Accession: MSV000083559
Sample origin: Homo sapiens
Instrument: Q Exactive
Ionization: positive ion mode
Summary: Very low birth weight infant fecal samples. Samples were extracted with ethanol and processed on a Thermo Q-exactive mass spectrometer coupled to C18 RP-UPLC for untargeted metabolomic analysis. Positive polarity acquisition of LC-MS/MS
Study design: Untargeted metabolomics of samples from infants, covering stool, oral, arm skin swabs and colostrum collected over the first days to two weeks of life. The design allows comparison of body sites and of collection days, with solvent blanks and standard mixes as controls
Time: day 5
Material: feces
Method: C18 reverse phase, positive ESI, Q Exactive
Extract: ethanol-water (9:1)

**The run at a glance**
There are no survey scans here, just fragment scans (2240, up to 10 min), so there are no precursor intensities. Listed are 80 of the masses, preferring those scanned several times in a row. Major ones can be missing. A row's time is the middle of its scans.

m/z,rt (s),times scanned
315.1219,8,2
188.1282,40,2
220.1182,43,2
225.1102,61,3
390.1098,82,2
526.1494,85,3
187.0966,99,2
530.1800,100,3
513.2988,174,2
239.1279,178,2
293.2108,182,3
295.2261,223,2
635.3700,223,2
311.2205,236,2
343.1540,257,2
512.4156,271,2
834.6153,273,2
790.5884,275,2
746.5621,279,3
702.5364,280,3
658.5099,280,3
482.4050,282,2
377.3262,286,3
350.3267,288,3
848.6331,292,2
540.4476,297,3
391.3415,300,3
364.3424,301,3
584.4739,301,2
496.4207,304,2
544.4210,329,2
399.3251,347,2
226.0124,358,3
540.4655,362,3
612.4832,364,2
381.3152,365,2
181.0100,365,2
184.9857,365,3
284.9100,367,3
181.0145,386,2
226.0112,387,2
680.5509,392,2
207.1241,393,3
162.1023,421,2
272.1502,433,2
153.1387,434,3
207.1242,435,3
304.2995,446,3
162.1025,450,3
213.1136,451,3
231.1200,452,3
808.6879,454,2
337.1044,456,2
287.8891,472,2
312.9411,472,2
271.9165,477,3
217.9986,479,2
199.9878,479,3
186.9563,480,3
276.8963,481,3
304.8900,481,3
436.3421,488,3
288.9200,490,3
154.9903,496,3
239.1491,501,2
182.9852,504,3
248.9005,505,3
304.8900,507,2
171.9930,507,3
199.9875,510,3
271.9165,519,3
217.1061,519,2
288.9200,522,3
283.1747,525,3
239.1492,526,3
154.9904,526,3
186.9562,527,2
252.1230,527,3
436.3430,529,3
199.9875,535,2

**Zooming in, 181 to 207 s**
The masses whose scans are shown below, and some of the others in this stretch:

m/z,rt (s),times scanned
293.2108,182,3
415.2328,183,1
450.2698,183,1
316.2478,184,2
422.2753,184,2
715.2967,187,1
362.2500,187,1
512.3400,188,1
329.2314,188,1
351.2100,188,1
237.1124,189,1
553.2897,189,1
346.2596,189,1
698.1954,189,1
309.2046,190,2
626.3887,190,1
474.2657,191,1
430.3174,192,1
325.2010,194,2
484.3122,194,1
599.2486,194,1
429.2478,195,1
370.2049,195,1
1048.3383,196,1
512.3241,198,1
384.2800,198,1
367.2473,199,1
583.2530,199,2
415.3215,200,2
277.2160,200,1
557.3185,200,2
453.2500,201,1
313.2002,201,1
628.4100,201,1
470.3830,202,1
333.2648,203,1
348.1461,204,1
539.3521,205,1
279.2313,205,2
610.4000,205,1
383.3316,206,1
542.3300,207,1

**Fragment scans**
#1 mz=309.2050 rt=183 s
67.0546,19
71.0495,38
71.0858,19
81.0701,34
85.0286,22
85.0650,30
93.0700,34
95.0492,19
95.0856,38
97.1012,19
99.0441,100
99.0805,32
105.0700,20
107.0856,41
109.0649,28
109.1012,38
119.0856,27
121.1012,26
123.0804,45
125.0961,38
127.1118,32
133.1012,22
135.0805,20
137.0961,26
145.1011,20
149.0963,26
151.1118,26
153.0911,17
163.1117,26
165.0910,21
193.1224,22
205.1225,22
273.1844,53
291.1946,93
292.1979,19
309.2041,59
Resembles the [M+H-H2O]+ spectrum of FA 18:3;O2 (m/z 293.2111); the precursor differs by +O. Ion formula C18H29O4+. Treat the relationship as a lead only.

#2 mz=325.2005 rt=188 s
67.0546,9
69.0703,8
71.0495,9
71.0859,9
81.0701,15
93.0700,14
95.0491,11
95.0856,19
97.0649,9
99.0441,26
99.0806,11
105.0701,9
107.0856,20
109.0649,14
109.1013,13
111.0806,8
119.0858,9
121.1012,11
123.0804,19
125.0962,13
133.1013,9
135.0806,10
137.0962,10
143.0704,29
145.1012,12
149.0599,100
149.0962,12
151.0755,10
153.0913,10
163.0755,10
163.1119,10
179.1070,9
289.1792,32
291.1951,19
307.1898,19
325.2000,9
Ion formula C18H29O5+; adduct and structure open. (p = 0.99)

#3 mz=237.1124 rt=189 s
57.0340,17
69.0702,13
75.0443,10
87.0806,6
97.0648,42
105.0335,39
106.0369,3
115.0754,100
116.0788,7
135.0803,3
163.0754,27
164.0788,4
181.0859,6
C13H17O4+; most likely C13H16O4 as [M+H]+. No structure assigned. (p = 0.93)

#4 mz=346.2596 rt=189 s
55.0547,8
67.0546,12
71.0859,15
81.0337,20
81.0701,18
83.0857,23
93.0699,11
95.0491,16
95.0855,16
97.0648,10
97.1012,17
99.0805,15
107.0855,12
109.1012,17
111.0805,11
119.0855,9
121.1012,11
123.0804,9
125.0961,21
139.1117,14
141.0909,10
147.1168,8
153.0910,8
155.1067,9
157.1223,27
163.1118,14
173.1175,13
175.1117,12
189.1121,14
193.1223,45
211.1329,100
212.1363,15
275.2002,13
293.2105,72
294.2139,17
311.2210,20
C18H36NO5+; most likely C18H32O5 as [M+NH4]+. No structure assigned. (p = 0.99)

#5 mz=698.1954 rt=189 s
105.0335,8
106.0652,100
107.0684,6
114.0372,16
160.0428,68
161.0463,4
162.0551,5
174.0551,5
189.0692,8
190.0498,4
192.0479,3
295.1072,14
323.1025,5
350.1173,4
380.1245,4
Best ion formula, uncertain: C32H36N5O9S2+. (p = 0.60)

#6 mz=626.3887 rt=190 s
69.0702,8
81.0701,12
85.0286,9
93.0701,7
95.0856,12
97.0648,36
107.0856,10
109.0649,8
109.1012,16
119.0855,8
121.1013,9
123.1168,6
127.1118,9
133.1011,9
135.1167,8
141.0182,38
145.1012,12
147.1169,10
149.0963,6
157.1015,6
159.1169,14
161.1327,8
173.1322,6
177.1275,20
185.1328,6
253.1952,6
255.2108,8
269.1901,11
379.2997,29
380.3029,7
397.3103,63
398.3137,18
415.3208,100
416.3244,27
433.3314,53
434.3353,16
C33H56NO10+; most likely C33H52O10 as [M+NH4]+. No structure assigned. (p = 0.91)

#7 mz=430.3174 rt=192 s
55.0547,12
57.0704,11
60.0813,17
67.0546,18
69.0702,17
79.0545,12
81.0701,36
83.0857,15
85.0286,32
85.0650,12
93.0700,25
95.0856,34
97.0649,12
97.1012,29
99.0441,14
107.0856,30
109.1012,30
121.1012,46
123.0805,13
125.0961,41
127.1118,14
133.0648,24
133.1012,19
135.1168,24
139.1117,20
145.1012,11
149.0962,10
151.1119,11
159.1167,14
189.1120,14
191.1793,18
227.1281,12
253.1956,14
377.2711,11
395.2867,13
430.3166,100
acylcarnitine; CAR 16:1;O2; C23H43NO6; [M+H]+.

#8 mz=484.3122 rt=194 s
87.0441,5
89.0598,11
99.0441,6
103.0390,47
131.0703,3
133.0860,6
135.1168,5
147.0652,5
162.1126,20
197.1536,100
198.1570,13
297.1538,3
Ion formula C22H46NO10+; adduct and structure open. (p = 0.94)

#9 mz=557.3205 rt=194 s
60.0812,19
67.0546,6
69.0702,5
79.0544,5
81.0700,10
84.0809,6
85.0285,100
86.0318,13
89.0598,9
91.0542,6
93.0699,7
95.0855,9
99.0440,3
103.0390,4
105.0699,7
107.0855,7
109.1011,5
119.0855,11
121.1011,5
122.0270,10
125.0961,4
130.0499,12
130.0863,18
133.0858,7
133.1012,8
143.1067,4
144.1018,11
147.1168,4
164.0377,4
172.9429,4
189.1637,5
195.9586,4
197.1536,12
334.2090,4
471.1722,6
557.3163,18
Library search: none. Candidate ion formulas, none certain: C29H46N2NaO7+ 0.09. Fragments with one fitting formula: 130.0863 C6H12NO2+, 130.0499 C5H8NO3+, 119.0855 C9H11+, 85.0285 C4H5O2+, 60.0812 C3H10N+.

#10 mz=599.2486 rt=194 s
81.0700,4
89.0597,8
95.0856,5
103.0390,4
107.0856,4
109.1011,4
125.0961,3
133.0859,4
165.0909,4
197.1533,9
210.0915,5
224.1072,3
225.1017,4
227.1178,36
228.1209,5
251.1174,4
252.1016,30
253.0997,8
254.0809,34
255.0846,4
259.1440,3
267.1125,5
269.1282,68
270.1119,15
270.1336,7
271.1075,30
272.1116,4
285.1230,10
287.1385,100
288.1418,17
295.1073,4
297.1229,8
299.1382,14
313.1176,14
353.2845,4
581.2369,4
C33H35N4O7+; most likely C33H34N4O7 as [M+H]+. No structure assigned. (p = 0.95).
Chance of each structure for C33H34N4O7 [M+H]+: C=CC1=C(C)C(=Cc2[nH]c(C(=O)c3[nH]c(C=C4NC(=O)C(C)=C4C=C)c(C)c3CCC(=O)O)c(CCC(=O)O)c2C)NC1=O 45%; not listed 55%

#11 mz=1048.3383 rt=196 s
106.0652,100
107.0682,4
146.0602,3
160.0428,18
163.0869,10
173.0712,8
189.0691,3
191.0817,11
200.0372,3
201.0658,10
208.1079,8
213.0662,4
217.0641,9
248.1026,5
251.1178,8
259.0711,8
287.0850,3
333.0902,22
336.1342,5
[M+H]+ of C48H57N9O12S3; a weak lead is CC1(C)SC(C(NC(=O)C(N)c2ccccc2)C(=O)NC(C(=O)NC(C(=O)NC(C(=O)NC2C(=O)N3C2SC(C)(C)C3C(=O)O)c2ccccc2)C2NC(C(=O)O)C(C)(C)S2)c2ccccc2)NC1C(=O)O or something close to it. (p = 0.69)

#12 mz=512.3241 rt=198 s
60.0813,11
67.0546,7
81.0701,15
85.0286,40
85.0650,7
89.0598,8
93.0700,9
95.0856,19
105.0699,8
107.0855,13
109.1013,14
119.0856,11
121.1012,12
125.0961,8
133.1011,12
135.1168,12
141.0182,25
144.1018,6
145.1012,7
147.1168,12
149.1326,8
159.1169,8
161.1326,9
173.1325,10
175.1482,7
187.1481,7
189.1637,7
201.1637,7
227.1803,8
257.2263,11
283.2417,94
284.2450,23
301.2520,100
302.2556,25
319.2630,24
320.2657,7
C27H46NO8+; most likely C27H42O8 as [M+NH4]+. No structure assigned. (p = 0.94).
Chance of each structure for C27H42O8 [M+NH4]+: CC(=O)C1CCC2C3CCC4CC(OC5OC(C(=O)O)C(O)C(O)C5O)CCC4(C)C3CCC12C (in silico) 19%; not listed 81%

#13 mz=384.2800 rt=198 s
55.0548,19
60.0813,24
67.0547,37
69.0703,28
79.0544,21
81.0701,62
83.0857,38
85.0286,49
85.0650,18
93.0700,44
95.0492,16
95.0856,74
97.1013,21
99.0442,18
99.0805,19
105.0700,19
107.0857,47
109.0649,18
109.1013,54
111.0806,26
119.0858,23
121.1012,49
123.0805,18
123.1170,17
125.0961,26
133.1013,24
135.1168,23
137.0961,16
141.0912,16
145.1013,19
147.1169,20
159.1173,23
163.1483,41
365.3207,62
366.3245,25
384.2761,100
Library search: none. Formula: undetermined. Fragments with one fitting formula: 121.1012 C9H13+, 109.1013 C8H13+, 95.0856 C7H11+, 85.0286 C4H5O2+, 81.0701 C6H9+.

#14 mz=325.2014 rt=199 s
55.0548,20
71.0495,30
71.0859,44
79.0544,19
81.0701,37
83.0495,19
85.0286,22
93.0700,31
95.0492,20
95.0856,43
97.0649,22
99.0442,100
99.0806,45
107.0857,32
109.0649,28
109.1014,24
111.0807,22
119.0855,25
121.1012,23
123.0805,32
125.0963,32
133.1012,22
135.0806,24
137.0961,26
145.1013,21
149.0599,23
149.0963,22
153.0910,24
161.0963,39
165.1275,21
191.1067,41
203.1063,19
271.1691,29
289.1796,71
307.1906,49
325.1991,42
A weak lead: FA 18:4;O3, C18H28O5, [M+H]+. (p = 0.56)

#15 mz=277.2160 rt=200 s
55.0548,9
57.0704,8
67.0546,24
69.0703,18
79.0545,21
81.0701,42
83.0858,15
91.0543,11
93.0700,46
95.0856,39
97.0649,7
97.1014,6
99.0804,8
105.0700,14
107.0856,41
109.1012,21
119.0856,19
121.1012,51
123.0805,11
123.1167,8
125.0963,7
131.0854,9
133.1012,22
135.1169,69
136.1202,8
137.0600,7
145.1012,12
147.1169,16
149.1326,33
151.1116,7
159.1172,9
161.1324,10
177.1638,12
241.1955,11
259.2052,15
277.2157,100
Ion formula C18H29O2+; adduct and structure open. (p = 1.00)

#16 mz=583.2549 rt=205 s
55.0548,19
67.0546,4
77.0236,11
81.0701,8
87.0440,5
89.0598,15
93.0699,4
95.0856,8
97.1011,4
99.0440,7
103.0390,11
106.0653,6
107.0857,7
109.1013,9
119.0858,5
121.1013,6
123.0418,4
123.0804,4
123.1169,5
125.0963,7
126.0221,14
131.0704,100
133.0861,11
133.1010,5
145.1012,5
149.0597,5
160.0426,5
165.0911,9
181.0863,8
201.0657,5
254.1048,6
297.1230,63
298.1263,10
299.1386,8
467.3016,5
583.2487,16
Best ion formula, uncertain: C33H35N4O6+. A better scan would help confirm this. (p = 0.78)

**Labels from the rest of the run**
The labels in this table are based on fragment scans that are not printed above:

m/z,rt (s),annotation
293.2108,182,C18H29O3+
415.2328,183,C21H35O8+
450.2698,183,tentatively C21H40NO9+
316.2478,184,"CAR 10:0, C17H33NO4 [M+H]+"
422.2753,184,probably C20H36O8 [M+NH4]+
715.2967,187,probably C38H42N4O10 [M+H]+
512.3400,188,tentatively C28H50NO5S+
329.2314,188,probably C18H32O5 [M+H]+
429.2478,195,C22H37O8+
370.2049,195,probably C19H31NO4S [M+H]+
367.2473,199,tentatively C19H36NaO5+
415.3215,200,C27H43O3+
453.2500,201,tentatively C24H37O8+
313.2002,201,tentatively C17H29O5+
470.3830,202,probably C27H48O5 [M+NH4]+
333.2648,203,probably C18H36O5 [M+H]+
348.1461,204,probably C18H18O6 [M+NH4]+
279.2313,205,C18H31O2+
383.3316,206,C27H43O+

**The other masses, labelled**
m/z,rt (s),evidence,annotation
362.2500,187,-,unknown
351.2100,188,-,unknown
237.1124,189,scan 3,probably C13H16O4 [M+H]+
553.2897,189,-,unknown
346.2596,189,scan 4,probably C18H32O5 [M+NH4]+
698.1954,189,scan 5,tentatively C32H36N5O9S2+
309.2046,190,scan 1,C18H29O4+
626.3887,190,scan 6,probably C33H52O10 [M+NH4]+
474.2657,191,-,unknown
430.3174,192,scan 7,"CAR 16:1;O2, C23H43NO6 [M+H]+"
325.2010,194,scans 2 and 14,"tentatively FA 18:4;O3, C18H28O5 [M+H]+"
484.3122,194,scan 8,"C22H46NO10+, in a PEG-type series, so probably a contaminant"
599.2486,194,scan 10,probably C33H34N4O7 [M+H]+
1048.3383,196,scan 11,"tentatively CC1(C)SC(C(NC(=O)C(N)c2ccccc2)C(=O)NC(C(=O)NC(C(=O)NC(C(=O)NC2C(=O)N3C2SC(C)(C)C3C(=O)O)c2ccccc2)C2NC(C(=O)O)C(C)(C)S2)c2ccccc2)NC1C(=O)O or an isomer, C48H57N9O12S3 [M+H]+"
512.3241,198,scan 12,probably C27H42O8 [M+NH4]+
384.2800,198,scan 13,unknown
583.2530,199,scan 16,tentatively C33H35N4O6+
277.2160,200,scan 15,C18H29O2+
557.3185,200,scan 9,unknown
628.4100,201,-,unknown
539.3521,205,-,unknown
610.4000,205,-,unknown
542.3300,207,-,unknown